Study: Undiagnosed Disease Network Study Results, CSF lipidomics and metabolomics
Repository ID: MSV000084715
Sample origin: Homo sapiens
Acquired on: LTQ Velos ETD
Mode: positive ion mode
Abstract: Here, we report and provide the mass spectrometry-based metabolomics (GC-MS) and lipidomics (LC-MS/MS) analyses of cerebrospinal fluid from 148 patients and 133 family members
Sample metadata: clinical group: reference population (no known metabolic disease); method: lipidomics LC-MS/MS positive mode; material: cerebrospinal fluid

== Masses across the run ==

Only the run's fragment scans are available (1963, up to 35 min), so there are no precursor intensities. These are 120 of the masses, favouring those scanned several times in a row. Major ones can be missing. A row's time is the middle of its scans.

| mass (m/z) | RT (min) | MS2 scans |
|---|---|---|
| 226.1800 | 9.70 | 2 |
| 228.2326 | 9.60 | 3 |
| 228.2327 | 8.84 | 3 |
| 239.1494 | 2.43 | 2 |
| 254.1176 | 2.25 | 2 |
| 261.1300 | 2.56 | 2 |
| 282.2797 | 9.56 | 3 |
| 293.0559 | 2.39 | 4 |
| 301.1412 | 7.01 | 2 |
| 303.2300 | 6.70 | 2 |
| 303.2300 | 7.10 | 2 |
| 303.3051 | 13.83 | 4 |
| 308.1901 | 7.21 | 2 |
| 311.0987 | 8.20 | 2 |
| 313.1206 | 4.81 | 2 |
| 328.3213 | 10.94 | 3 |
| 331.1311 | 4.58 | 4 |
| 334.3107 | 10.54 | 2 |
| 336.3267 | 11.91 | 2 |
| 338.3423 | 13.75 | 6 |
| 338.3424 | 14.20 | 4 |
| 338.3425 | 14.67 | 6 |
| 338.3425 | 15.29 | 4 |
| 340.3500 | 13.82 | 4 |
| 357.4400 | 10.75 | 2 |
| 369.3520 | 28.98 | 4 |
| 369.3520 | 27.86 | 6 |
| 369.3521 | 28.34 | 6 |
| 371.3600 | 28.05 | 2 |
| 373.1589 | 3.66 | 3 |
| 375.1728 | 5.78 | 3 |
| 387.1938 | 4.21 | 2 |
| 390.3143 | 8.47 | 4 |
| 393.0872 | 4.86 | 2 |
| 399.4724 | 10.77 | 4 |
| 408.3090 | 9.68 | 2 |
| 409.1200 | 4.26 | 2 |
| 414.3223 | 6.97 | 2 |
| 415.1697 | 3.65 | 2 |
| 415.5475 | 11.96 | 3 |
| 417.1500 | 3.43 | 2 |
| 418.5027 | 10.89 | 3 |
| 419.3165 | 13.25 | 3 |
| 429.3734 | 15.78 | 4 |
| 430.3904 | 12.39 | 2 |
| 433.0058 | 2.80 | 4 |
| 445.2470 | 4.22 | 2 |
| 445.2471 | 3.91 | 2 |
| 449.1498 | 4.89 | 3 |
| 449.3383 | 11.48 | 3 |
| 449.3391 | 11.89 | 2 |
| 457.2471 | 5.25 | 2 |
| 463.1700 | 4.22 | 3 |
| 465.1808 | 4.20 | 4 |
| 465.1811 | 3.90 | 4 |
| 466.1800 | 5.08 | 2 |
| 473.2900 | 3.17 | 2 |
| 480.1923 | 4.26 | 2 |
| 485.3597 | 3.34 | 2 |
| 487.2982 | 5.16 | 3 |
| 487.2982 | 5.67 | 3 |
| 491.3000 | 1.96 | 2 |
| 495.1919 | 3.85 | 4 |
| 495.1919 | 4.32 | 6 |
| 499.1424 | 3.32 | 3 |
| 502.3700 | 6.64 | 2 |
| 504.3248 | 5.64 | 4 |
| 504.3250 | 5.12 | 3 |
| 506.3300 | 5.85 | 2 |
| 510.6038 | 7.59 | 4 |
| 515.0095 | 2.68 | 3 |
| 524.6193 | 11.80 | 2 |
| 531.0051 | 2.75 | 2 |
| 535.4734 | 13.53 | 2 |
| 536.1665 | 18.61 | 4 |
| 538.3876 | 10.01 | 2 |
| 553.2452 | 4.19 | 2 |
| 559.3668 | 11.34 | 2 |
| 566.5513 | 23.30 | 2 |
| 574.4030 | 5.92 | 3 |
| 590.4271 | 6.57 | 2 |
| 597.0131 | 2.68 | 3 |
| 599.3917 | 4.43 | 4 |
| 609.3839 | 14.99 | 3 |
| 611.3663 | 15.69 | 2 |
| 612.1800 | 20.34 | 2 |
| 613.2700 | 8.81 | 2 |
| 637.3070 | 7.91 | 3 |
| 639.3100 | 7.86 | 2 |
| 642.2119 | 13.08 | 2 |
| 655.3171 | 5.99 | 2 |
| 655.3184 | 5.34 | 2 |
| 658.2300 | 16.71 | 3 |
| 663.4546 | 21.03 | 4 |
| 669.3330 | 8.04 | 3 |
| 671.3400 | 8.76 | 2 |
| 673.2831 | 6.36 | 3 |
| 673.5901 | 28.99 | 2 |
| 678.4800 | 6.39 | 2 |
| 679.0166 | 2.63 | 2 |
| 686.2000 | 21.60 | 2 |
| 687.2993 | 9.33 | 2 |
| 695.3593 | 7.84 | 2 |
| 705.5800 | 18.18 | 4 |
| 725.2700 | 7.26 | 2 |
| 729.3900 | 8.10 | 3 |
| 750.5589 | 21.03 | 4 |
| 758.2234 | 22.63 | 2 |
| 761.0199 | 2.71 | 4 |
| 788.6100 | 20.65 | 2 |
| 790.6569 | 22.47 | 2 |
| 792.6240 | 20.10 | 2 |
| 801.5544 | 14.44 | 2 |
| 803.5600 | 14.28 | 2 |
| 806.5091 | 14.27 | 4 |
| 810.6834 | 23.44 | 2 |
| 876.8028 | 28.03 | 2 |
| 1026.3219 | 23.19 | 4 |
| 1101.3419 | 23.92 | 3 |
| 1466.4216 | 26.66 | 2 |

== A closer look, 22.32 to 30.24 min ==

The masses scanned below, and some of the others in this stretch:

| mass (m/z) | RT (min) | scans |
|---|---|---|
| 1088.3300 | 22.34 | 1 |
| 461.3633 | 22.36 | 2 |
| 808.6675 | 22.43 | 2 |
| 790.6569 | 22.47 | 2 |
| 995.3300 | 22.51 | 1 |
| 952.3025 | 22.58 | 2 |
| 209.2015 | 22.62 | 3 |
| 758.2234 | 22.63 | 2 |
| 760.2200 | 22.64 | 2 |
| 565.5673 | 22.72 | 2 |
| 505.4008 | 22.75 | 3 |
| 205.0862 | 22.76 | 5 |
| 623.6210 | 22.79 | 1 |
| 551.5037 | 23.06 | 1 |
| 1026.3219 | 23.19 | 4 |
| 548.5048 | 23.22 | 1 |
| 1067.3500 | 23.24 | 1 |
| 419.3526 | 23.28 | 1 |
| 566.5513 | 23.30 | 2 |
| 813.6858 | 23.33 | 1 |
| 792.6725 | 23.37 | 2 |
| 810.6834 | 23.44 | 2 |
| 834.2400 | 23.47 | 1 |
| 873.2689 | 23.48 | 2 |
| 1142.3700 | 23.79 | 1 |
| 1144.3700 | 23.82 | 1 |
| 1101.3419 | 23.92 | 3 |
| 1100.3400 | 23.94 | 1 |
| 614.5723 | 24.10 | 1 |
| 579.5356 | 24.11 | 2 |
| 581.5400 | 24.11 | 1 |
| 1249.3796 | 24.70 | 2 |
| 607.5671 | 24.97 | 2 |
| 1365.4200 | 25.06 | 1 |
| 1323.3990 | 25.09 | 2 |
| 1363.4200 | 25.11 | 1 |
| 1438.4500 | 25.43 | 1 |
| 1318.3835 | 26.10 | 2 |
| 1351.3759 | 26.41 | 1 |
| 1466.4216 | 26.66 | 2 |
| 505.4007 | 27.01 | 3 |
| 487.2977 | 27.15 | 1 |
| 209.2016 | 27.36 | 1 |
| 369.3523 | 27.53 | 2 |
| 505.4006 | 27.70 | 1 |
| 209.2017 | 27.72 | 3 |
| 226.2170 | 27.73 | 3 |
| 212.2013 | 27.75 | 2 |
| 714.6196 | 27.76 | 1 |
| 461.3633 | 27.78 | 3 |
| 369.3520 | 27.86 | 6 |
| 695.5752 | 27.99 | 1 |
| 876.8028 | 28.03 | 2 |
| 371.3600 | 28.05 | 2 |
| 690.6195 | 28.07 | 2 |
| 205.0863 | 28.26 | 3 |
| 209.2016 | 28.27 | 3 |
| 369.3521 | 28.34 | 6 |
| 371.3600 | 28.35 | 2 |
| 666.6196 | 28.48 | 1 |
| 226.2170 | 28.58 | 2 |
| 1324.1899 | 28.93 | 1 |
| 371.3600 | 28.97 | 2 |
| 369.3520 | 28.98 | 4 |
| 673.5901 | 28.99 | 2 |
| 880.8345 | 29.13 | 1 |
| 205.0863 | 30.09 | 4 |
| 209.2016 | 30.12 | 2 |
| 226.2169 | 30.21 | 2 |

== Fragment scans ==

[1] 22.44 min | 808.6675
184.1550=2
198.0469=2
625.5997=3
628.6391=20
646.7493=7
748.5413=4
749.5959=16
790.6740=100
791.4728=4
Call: Ion formula probably C48H90NO8+. A better scan would help confirm this. Much of the strong signal is not assigned to this ion.

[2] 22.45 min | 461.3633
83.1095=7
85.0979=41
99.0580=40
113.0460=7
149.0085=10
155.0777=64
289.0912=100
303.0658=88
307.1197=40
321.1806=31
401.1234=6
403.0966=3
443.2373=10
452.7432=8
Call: Composition C29H49O4+; not identified further. A better scan would help confirm this. Much of the strong signal is not assigned to this ion.

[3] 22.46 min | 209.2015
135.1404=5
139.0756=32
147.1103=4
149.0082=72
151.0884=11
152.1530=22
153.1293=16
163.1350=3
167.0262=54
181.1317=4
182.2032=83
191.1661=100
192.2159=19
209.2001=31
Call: Composition C13H25N2+; not identified further. A better scan would help confirm this. Much of the strong signal is not assigned to this ion.

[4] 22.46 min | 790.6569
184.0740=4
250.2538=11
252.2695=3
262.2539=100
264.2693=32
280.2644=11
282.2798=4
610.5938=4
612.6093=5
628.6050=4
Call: A weak lead: HexCer 42:3;O2, C48H89NO8, [M+H-H2O]+.
Fragment ions:
- 612.6093 C42H78NO+
- 280.2644 C18H34NO+
- 264.2693 C18H34N+
- 262.2539 C18H32N+
- 250.2538 C17H32N+

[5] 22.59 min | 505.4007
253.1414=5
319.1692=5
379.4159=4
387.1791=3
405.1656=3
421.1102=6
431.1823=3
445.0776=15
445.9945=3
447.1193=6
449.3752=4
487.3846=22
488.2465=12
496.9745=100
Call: Ion formula probably C30H53N2O4+. A better scan would help confirm this. Much of the strong signal is not assigned to this ion.

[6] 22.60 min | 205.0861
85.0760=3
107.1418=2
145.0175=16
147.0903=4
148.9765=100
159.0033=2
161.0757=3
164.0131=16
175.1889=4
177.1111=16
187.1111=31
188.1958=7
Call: Ion formula probably C12H13O3+. A better scan would help confirm this. Much of the strong signal is not assigned to this ion.

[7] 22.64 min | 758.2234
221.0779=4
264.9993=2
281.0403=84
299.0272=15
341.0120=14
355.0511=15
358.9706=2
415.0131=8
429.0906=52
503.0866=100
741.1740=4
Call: Reads as siloxane background ion. A better scan would help confirm this.

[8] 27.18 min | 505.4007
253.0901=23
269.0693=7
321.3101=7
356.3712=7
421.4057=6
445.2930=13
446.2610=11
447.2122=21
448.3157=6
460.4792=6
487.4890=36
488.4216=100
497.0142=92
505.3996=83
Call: Ion formula probably C30H53N2O4+. A better scan would help confirm this. Much of the strong signal is not assigned to this ion.

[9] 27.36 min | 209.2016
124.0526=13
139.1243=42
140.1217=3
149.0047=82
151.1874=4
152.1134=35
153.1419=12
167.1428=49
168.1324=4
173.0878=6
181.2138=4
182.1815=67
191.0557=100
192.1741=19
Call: Composition C13H25N2+; not identified further. A better scan would help confirm this. Much of the strong signal is not assigned to this ion.

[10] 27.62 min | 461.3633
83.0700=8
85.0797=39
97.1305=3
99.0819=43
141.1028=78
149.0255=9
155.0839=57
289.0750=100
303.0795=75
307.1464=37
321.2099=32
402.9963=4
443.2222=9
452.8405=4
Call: Composition C29H49O4+; not identified further. A better scan would help confirm this. Much of the strong signal is not assigned to this ion.

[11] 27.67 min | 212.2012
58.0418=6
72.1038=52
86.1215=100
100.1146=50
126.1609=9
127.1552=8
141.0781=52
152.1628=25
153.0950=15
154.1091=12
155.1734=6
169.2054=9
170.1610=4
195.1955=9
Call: Ion formula probably C13H26NO+. Much of the strong signal is not assigned to this ion.

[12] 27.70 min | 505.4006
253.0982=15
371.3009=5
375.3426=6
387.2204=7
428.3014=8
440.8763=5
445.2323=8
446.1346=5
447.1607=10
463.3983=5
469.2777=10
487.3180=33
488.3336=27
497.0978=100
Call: Ion formula probably C30H53N2O4+. A better scan would help confirm this. Much of the strong signal is not assigned to this ion.

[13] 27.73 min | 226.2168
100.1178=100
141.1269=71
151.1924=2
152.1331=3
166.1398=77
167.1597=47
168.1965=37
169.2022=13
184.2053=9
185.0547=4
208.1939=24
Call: Ion formula probably C14H28NO+. A better scan would help confirm this. Much of the strong signal is not assigned to this ion.

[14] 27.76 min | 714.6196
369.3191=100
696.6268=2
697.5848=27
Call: Ion formula probably C49H80NO2+. A better scan would help confirm this. Much of the strong signal is not assigned to this ion.

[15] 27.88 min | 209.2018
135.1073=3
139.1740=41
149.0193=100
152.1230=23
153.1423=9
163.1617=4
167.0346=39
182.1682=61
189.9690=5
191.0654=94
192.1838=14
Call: Composition C13H25N2+; not identified further. A better scan would help confirm this. Much of the strong signal is not assigned to this ion.

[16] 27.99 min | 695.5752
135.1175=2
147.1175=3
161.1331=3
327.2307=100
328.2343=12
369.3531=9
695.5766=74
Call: Likely the lipid CE 20:4 (C47H76O2, [M+Na]+).
Fragment ions:
- 695.5766 precursor
- 369.3531 C27H45+
- 327.2307 C20H32NaO2+

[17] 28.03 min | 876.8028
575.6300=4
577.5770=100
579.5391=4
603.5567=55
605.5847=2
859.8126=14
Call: Composition C55H106NO6+; not identified further. A better scan would help confirm this.

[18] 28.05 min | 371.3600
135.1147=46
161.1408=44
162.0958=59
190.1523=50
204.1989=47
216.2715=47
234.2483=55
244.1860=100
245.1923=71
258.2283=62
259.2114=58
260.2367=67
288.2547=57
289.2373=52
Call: Low-mass fragments fit 161.1408 C6H17N4O+.

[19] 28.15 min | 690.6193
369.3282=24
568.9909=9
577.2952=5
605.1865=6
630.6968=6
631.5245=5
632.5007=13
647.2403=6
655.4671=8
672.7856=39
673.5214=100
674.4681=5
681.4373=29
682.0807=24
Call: Elutes with scan 16, and the two masses fit one molecule, C47H76O2, as [M+Na]+ there and [M+NH4]+ here. The ion is then C47H80NO2+.

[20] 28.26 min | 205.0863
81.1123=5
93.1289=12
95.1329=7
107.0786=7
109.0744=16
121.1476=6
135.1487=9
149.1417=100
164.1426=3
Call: Composition C12H13O3+; not identified further. A better scan would help confirm this. Much of the strong signal is not assigned to this ion.

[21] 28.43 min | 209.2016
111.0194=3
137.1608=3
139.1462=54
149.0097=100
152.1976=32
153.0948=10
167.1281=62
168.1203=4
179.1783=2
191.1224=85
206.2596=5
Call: Composition C13H25N2+; not identified further. A better scan would help confirm this. Much of the strong signal is not assigned to this ion.

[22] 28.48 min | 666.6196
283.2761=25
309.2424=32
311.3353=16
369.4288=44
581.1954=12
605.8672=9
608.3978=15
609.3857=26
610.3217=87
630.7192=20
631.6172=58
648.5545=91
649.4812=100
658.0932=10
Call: Composition C45H80NO2+; not identified further. A better scan would help confirm this. Much of the strong signal is not assigned to this ion.

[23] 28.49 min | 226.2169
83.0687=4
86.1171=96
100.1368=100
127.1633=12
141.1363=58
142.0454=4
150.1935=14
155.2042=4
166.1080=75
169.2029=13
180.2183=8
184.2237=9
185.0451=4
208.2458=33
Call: Ion formula probably C14H28NO+. A better scan would help confirm this. Much of the strong signal is not assigned to this ion.

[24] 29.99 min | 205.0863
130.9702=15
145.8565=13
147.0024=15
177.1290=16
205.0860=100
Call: Ion formula probably C12H13O3+.

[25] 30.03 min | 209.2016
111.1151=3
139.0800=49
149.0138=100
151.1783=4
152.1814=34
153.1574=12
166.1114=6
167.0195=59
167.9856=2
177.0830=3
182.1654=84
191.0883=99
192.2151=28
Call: Reads as siloxane background ion. A better scan would help confirm this.

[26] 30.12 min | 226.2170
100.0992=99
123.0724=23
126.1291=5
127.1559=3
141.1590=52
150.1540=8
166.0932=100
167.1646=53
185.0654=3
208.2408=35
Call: Ion formula probably C14H28NO+. A better scan would help confirm this. Much of the strong signal is not assigned to this ion.

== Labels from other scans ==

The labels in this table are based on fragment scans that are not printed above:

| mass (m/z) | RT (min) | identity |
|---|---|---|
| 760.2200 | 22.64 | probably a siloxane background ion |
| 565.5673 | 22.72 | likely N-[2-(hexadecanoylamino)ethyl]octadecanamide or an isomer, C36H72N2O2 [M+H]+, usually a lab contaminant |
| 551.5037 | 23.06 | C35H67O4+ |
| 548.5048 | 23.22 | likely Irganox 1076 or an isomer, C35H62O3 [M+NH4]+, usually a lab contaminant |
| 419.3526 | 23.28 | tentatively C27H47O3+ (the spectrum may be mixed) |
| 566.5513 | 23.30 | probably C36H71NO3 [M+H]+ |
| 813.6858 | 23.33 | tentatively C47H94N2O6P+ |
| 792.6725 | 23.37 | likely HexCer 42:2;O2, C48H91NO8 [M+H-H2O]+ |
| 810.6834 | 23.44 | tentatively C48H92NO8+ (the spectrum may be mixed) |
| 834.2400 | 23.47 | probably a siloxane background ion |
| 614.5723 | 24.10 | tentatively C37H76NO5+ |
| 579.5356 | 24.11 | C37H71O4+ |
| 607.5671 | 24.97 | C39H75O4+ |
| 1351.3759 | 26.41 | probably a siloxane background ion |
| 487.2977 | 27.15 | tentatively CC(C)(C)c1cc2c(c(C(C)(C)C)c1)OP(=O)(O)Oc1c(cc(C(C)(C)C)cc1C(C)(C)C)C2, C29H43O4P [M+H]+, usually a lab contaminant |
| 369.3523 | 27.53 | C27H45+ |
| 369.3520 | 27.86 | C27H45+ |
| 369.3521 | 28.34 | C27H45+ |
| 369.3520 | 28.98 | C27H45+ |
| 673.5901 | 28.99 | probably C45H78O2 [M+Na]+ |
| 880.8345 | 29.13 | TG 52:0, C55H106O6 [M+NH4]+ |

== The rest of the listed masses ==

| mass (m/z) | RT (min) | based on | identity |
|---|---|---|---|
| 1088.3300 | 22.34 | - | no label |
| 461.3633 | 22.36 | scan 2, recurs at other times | probably C29H49O4+ (the spectrum may be mixed) (perhaps background, or a peak's tail) |
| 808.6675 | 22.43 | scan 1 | tentatively C48H90NO8+ (the spectrum may be mixed) |
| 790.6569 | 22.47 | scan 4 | tentatively HexCer 42:3;O2, C48H89NO8 [M+H-H2O]+ |
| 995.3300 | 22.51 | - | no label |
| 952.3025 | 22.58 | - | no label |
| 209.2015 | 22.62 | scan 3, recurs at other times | probably C13H25N2+ (the spectrum may be mixed) (perhaps background, or a peak's tail) |
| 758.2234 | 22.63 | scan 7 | probably a siloxane background ion |
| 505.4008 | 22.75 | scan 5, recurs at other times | tentatively C30H53N2O4+ (the spectrum may be mixed) (perhaps background, or a peak's tail) |
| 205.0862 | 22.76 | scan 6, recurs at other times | tentatively C12H13O3+ (the spectrum may be mixed) (perhaps background, or a peak's tail) |
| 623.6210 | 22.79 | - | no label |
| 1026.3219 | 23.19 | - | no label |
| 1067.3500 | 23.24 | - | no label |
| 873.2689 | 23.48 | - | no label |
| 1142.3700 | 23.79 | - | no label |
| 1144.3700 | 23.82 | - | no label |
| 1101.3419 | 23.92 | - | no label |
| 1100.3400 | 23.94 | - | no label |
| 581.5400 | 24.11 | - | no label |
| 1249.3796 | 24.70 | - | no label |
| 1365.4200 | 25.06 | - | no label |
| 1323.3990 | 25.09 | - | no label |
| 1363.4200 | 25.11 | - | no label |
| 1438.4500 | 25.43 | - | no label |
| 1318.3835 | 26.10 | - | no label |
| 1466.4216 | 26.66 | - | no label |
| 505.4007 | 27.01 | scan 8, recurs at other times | tentatively C30H53N2O4+ (the spectrum may be mixed) (perhaps background, or a peak's tail) |
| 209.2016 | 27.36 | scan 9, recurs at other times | probably C13H25N2+ (the spectrum may be mixed) (perhaps background, or a peak's tail) |
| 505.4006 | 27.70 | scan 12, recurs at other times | tentatively C30H53N2O4+ (the spectrum may be mixed) (perhaps background, or a peak's tail) |
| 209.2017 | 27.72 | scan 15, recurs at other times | probably C13H25N2+ (the spectrum may be mixed) (perhaps background, or a peak's tail) |
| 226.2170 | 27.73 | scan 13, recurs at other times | tentatively C14H28NO+ (the spectrum may be mixed) (perhaps background, or a peak's tail) |
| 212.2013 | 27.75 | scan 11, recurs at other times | tentatively C13H26NO+ (the spectrum may be mixed) (perhaps background, or a peak's tail) |
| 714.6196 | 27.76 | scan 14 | tentatively C49H80NO2+ (the spectrum may be mixed) |
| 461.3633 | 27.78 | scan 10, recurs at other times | probably C29H49O4+ (the spectrum may be mixed) (perhaps background, or a peak's tail) |
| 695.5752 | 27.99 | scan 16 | likely CE 20:4, C47H76O2 [M+Na]+ |
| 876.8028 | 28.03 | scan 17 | probably C55H106NO6+ |
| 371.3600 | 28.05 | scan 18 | no label |
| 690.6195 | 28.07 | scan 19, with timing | probably [M+NH4]+ of the molecule that gives 695.5752 (likely CE 20:4) |
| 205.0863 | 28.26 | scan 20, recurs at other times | probably C12H13O3+ (the spectrum may be mixed) (perhaps background, or a peak's tail) |
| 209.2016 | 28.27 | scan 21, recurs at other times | probably C13H25N2+ (the spectrum may be mixed) (perhaps background, or a peak's tail) |
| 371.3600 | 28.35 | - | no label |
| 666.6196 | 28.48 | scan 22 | probably C45H80NO2+ (the spectrum may be mixed) |
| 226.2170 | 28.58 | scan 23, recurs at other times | tentatively C14H28NO+ (the spectrum may be mixed) (perhaps background, or a peak's tail) |
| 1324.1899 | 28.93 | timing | probably [2M+Na]+ of the molecule that gives 673.5901 (C45H78O2) |
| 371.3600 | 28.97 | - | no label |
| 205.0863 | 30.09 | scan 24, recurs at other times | tentatively C12H13O3+ (perhaps background, or a peak's tail) |
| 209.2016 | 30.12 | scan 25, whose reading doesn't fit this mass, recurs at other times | no label (perhaps background, or a peak's tail) |
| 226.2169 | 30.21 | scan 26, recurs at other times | tentatively C14H28NO+ (the spectrum may be mixed) (perhaps background, or a peak's tail) |

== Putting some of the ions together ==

- At 27.99 min, 2 masses probably come from one molecule, likely CE 20:4 (C47H76O2): 695.5752 [M+Na]+ and 690.6195 [M+NH4]+.
- At 28.99 min, 2 masses probably come from one molecule, C45H78O2: 673.5901 [M+Na]+ and 1324.1899 [2M+Na]+.